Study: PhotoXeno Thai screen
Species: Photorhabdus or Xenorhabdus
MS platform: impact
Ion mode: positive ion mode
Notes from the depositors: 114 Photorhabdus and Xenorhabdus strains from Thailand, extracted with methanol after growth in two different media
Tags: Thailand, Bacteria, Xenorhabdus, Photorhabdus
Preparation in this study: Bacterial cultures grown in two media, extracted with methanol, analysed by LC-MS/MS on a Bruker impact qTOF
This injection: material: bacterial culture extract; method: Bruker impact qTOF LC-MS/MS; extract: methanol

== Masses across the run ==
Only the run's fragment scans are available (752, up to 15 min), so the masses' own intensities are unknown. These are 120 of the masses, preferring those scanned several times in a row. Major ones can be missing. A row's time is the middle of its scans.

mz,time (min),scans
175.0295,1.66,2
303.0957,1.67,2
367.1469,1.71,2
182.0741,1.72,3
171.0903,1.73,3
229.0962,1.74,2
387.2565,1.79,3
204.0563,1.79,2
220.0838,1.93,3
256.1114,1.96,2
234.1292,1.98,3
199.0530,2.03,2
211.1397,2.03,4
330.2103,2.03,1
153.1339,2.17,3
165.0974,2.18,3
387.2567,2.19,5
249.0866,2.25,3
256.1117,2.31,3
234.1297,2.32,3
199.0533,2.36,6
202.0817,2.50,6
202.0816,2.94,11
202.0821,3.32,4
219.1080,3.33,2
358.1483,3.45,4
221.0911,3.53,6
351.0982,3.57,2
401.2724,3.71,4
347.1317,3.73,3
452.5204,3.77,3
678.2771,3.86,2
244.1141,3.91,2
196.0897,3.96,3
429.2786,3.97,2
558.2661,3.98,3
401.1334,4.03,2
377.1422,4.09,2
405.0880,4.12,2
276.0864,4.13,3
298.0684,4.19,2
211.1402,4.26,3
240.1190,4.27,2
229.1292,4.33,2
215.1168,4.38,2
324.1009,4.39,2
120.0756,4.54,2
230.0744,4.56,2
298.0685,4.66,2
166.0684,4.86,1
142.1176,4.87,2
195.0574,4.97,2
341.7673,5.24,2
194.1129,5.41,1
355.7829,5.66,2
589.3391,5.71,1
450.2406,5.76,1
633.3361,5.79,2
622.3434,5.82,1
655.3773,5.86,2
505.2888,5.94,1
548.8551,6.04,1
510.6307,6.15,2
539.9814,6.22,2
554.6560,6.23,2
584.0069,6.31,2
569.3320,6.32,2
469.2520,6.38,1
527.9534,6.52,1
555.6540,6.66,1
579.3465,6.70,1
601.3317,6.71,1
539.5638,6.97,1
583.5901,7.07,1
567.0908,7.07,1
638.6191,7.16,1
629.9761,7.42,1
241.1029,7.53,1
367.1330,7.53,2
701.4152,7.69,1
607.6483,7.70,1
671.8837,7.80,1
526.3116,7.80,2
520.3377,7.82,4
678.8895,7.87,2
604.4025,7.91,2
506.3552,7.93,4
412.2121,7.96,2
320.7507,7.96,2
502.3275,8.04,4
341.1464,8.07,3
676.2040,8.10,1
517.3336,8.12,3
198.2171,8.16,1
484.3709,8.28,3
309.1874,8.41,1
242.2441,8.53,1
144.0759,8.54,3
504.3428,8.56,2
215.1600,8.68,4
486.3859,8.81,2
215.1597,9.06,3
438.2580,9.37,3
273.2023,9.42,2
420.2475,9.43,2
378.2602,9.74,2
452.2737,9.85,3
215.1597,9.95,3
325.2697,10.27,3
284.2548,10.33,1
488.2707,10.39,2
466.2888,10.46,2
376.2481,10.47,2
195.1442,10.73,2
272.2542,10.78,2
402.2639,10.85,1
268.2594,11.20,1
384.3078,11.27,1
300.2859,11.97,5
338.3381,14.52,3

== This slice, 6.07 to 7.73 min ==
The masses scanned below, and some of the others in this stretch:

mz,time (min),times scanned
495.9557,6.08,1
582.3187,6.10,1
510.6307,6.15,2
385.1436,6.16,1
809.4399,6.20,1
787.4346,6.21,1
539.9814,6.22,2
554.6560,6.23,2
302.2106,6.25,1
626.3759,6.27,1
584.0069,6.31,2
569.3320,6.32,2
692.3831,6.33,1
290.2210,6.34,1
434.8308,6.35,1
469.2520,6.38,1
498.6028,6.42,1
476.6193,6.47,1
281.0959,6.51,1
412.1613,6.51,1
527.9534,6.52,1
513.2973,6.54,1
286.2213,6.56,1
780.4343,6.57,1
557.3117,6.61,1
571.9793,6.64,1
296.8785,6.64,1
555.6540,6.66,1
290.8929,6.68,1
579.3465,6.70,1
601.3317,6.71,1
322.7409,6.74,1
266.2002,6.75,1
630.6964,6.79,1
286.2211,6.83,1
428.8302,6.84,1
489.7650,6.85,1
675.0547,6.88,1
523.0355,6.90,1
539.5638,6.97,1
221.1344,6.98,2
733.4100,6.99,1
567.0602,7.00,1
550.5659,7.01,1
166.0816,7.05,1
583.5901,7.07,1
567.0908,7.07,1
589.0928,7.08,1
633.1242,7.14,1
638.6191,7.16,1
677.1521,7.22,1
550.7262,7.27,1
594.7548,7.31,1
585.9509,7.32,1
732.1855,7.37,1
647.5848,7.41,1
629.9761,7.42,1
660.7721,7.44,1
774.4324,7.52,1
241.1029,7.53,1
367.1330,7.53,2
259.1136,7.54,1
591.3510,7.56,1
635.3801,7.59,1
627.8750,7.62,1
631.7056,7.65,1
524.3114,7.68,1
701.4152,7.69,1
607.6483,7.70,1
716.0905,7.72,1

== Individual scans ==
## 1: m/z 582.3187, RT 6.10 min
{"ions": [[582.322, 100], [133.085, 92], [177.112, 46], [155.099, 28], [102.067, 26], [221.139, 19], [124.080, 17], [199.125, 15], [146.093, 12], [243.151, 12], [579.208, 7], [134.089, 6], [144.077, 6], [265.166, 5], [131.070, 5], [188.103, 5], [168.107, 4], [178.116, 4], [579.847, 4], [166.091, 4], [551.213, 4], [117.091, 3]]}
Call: Tentative composition C24H53ClNO12+. Confidence 0.58.
Chance of each structure for C24H49ClO12 [M+NH4]+: 0.50 OCCOCCOCCOCCOCCOCCOCCOCCOCCOCCOCCOCCCl; 0.50 something else
Fragment ions: m/z 199.125 C12H20Cl+; m/z 243.151 C14H24ClO+; m/z 582.322 C24H53ClNO12+ precursor

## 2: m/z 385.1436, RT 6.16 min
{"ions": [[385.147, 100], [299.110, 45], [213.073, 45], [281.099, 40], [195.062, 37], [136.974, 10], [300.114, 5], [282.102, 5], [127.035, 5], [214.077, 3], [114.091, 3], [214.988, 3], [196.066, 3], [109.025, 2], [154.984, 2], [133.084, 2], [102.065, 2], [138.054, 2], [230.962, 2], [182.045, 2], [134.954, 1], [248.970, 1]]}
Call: [M+Na]+ of C16H26O9, probably CC(O)CC(=O)OC(C)CC(=O)OC(C)CC(=O)OC(C)CC(=O)O. Confidence 0.77. Class: Carboxylic acids and derivatives.
Chance of each structure for C16H26O9 [M+Na]+: 0.77 CC(O)CC(=O)OC(C)CC(=O)OC(C)CC(=O)OC(C)CC(=O)O; 0.23 something else
Fragment ions: m/z 109.025 C4H6NaO2+; m/z 127.035 C4H8NaO3+; m/z 385.147 C16H26NaO9+ precursor

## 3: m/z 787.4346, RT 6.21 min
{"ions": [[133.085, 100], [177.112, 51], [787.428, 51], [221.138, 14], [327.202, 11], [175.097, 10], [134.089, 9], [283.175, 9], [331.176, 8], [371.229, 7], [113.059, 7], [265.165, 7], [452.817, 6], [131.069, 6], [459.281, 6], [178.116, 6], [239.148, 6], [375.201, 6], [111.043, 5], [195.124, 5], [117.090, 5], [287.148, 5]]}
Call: Tentative composition C36H67O18+. Confidence 0.77.
Fragment ions: m/z 111.043 C6H7O2+; m/z 113.059 C6H9O2+; m/z 117.090 C6H13O2+; m/z 175.097 C8H15O4+; m/z 239.148 C10H23O6+; m/z 265.165 C12H25O6+; m/z 283.175 C12H27O7+; m/z 287.148 C14H23O6+; m/z 327.202 C14H31O8+; m/z 331.176 C16H27O7+; m/z 371.229 C16H35O9+; m/z 375.201 C18H31O8+; m/z 459.281 C20H43O11+; m/z 787.428 C36H67O18+ precursor

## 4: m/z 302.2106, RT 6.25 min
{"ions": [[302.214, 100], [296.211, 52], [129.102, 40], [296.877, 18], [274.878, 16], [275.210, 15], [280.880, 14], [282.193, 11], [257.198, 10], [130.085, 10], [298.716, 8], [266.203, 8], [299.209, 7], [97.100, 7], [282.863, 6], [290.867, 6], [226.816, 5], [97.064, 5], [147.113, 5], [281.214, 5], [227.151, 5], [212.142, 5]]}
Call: Fragments with one fitting formula: 97.100 C7H13+.

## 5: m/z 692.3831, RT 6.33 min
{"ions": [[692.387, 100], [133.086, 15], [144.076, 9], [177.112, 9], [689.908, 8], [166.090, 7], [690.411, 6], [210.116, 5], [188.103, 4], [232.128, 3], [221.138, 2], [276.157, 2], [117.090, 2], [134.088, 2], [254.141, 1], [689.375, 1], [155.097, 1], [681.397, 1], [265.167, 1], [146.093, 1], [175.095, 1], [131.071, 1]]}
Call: Tentative composition C33H58NO14+. This scan alone may not settle the call. Confidence 0.78.
Fragment ions: m/z 117.090 C6H13O2+; m/z 175.095 C8H15O4+; m/z 276.157 C16H22NO3+; m/z 692.387 C33H58NO14+ precursor

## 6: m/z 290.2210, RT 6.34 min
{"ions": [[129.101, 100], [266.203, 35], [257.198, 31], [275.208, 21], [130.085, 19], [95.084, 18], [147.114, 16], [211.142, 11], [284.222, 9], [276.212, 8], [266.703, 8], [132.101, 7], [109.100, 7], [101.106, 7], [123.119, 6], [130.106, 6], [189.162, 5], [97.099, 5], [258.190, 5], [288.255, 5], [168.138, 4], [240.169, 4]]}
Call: Fragments with one fitting formula: 101.106 C5H13N2+, 97.099 C7H13+.

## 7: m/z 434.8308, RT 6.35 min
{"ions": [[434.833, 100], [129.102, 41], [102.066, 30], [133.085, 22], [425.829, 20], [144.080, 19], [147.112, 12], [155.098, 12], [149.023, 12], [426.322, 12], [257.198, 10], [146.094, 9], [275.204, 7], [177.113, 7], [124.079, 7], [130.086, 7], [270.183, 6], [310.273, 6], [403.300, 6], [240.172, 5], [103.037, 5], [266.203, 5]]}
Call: Fragments with one fitting formula: 103.037 C4H7O3+.

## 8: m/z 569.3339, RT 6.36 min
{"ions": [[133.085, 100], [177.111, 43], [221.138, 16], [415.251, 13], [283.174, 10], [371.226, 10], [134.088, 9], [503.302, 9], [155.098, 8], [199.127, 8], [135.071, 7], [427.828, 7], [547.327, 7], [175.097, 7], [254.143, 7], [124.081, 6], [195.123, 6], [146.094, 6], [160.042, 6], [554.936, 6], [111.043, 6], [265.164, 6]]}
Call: Tentative composition C31H45N4O6+. Another ion of the same compound would help confirm this. Confidence 0.69.
Fragment ions: m/z 111.043 C6H7O2+; m/z 146.094 C10H12N+; m/z 283.174 C13H23N4O3+; m/z 371.226 C17H31N4O5+; m/z 415.251 C19H35N4O6+; m/z 503.302 C30H39N4O3+

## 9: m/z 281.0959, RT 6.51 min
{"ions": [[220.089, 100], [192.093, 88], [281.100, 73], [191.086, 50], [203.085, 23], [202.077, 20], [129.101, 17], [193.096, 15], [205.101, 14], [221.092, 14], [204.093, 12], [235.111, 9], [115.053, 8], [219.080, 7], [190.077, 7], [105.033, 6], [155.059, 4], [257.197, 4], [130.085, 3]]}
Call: Reads as calcium adduct ion (CaC14H22OCl+). Confidence 0.53.

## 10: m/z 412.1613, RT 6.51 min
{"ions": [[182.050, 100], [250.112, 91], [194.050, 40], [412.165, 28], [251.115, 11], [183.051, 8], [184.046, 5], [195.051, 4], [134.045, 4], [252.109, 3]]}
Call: Ion C17H26N5O5S+, likely [M+H]+ of C17H25N5O5S; structure open. Confidence 0.88. Class: Purine nucleosides.
Chance of each structure for C17H25N5O5S [M+H]+: 0.21 CSc1nc(NCC=C(C)C)c2ncn(C3OC(CO)C(O)C(O)C3O)c2n1 (in silico); 0.79 something else
Fragment ions: m/z 184.046 C5H6N5O3+; m/z 250.112 C11H16N5S+; m/z 412.165 C17H26N5O5S+ precursor

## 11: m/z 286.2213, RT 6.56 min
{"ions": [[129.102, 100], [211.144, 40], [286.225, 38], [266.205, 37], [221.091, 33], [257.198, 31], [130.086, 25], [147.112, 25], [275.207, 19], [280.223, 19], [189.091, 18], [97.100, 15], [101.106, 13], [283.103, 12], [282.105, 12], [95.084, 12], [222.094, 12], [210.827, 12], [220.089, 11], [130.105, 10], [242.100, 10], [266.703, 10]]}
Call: Fragments with one fitting formula: 101.106 C5H13N2+, 97.100 C7H13+.

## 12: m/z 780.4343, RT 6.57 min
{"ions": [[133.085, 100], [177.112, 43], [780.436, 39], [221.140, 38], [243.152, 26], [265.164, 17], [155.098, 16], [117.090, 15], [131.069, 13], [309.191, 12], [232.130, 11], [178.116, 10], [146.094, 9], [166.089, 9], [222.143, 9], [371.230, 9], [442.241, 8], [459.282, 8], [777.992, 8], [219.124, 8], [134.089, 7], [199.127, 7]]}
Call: Tentative composition C37H66NO16+. Confidence 0.59.
Fragment ions: m/z 117.090 C6H13O2+; m/z 265.164 C12H25O6+; m/z 309.191 C14H29O7+; m/z 442.241 C22H36NO8+; m/z 459.282 C20H43O11+; m/z 780.436 C37H66NO16+ precursor

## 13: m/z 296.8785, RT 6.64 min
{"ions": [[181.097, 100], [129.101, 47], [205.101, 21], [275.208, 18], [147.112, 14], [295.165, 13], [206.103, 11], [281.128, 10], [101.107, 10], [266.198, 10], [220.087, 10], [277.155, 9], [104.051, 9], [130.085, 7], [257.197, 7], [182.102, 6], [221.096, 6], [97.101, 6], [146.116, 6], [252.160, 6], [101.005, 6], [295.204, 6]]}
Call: No confident match or formula.

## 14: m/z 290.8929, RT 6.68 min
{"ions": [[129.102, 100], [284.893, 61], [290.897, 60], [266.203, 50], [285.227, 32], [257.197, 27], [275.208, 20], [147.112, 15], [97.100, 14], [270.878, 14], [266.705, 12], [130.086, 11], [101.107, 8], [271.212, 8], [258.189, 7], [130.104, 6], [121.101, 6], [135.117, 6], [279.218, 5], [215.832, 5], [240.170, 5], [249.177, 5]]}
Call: Unassigned.

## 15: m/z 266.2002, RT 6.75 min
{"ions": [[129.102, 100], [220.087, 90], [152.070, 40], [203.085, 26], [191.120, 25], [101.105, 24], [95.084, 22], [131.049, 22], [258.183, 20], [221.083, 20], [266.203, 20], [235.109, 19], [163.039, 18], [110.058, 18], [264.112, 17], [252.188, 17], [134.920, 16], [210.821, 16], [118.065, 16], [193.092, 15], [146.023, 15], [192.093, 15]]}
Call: Fragments with one fitting formula: 101.105 C5H13N2+.

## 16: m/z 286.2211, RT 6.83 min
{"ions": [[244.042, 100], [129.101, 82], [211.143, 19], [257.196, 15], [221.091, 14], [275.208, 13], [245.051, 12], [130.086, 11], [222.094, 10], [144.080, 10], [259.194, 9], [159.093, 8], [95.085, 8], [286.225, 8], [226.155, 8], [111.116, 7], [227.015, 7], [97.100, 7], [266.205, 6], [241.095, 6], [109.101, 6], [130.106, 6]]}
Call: Fragments with one fitting formula: 111.116 C8H15+, 109.101 C8H13+, 97.100 C7H13+.

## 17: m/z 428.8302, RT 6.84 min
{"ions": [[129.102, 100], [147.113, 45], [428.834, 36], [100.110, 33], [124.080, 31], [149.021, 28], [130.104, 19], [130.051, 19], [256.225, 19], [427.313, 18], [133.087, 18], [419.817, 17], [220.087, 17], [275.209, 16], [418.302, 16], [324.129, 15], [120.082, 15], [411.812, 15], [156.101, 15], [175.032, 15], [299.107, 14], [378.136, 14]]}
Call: Fragments with one fitting formula: 100.110 C6H14N+.

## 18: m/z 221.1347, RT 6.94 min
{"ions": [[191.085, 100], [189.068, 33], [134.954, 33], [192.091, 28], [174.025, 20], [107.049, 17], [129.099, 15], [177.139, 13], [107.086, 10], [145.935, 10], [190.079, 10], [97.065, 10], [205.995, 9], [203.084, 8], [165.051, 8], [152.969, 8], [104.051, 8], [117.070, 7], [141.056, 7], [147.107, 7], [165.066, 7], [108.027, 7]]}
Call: Fragments with one fitting formula: 107.086 C8H11+.

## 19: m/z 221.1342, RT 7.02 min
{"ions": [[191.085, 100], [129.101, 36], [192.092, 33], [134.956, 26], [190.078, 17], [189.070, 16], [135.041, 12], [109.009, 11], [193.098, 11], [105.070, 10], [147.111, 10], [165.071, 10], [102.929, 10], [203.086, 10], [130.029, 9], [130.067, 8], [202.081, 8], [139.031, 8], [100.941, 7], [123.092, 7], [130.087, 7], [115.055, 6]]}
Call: Losses from the precursor: C4H8 to 165.071.

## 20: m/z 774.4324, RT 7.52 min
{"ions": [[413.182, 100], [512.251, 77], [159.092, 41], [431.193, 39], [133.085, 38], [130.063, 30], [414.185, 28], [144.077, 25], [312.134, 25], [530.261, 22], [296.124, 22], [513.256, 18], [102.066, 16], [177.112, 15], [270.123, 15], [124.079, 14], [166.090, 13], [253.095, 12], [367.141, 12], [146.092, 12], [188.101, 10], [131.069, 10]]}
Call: Ion C38H60N7O10+, likely [M+H]+ of C38H59N7O10; structure open. Confidence 0.76.
Fragment ions: m/z 102.066 C3H8N3O+; m/z 130.063 C9H8N+; m/z 146.092 C5H12N3O2+; m/z 159.092 C10H11N2+; m/z 188.101 C7H14N3O3+; m/z 253.095 C15H13N2O2+; m/z 270.123 C15H16N3O2+; m/z 530.261 C26H36N5O7+

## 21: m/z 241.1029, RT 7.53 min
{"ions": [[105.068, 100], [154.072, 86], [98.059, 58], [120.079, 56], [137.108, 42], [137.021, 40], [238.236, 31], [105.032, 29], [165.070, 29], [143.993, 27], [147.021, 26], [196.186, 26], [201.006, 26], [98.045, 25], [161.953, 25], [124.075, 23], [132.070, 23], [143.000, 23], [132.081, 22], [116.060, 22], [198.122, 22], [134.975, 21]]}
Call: Fragments with one fitting formula: 137.108 C8H13N2+.

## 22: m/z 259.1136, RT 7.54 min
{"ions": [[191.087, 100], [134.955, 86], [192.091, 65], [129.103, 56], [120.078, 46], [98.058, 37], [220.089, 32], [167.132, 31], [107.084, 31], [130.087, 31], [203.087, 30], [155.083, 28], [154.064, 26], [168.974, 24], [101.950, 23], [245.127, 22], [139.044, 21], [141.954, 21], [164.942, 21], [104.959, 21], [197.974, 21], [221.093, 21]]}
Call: Fragments with one fitting formula: 130.087 C6H12NO2+, 129.103 C6H13N2O+.

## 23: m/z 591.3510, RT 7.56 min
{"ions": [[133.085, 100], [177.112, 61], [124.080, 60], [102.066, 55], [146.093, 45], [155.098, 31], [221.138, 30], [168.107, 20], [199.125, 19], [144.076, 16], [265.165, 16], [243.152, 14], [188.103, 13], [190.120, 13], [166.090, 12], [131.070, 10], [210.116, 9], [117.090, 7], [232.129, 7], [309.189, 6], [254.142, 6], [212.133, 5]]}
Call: [M+H]+ of C26H54O14; best candidate, uncertain: HO-PEG13-OH, OCCOCCOCCOCCOCCOCCOCCOCCOCCOCCOCCOCCOCCO. Confidence 0.59. Class: Organooxygen compounds.
Chance of each structure for C26H54O14 [M+H]+: 0.59 HO-PEG13-OH, OCCOCCOCCOCCOCCOCCOCCOCCOCCOCCOCCOCCOCCO; 0.41 something else
Fragment ions: m/z 117.090 C6H13O2+; m/z 265.165 C12H25O6+; m/z 309.189 C14H29O7+

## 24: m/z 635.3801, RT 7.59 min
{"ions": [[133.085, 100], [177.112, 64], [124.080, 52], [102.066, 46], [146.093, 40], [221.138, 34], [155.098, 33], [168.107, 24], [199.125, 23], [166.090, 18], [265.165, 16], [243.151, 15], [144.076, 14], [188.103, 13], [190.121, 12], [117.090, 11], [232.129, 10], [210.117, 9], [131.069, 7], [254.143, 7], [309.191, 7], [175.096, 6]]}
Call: [M+H]+ of C28H58O15; probably HO-PEG14-OH, OCCOCCOCCOCCOCCOCCOCCOCCOCCOCCOCCOCCOCCOCCO or a near isomer. Confidence 0.88. Class: Organooxygen compounds.
Chance of each structure for C28H58O15 [M+H]+: 0.43 HO-PEG14-OH, OCCOCCOCCOCCOCCOCCOCCOCCOCCOCCOCCOCCOCCOCCO; 0.57 something else
Fragment ions: m/z 117.090 C6H13O2+; m/z 175.096 C8H15O4+; m/z 265.165 C12H25O6+; m/z 309.191 C14H29O7+

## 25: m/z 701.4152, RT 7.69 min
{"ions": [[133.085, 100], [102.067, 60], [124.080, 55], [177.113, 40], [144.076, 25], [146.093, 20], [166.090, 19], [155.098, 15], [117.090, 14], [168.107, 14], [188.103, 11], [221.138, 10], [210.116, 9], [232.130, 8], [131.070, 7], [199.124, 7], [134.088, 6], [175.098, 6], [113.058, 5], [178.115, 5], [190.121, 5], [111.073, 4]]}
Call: Tentative formulas, best first: C42H55F2N4O3+ 0.25.

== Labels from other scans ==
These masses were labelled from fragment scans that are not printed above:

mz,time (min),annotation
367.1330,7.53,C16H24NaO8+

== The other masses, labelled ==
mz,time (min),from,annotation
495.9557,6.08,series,"probably a PEG-type polymer or detergent, one of a series with steps of C2H4O"
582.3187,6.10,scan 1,"tentatively C24H53ClNO12+, in a PEG-type series, so probably a contaminant"
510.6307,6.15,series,"probably a PEG-type polymer or detergent, one of a series with steps of C2H4O"
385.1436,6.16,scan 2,"likely CC(O)CC(=O)OC(C)CC(=O)OC(C)CC(=O)OC(C)CC(=O)O, C16H26O9 [M+Na]+"
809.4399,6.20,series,"probably a PEG-type polymer or detergent, one of a series with steps of C2H4O"
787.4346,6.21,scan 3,tentatively C36H67O18+
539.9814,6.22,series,"probably a PEG-type polymer or detergent, one of a series with steps of C2H4O"
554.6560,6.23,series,"probably a PEG-type polymer or detergent, one of a series with steps of C2H4O"
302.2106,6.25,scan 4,not assigned
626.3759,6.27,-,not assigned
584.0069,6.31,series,"probably a PEG-type polymer or detergent, one of a series with steps of C2H4O"
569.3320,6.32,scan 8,tentatively C31H45N4O6+
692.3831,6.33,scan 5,tentatively C33H58NO14+
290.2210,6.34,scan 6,not assigned
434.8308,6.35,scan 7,not assigned
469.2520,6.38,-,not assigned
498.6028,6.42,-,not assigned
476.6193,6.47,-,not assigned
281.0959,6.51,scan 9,probably a calcium adduct ion
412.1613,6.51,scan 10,probably C17H25N5O5S [M+H]+
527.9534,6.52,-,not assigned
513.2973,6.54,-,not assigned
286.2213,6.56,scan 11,not assigned
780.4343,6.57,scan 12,tentatively C37H66NO16+
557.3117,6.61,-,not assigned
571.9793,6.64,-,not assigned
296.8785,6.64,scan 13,not assigned
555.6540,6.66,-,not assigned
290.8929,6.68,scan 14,not assigned
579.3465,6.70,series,"probably a PEG-type polymer or detergent, one of a series with steps of C2H4O"
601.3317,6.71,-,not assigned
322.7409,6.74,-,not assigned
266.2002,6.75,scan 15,not assigned
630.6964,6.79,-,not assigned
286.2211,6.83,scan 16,not assigned
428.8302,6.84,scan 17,not assigned
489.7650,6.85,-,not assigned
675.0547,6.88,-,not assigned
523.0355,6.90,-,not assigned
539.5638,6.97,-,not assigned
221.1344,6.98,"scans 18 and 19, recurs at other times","not assigned (perhaps background, or a peak's tail)"
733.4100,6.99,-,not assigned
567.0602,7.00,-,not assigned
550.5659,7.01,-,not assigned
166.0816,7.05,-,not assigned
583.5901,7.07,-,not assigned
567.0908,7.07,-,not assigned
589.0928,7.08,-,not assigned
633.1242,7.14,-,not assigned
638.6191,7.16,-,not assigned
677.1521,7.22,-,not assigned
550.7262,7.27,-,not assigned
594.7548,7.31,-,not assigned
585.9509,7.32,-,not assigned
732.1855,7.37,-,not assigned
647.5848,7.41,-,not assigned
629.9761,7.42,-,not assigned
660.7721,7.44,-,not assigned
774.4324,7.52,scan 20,probably C38H59N7O10 [M+H]+
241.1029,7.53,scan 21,not assigned
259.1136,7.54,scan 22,not assigned
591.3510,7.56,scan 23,"tentatively HO-PEG13-OH, C26H54O14 [M+H]+, usually a lab contaminant"
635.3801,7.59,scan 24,"likely HO-PEG14-OH or an isomer, C28H58O15 [M+H]+, usually a lab contaminant"
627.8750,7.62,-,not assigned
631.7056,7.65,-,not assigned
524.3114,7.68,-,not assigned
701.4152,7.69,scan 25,not assigned
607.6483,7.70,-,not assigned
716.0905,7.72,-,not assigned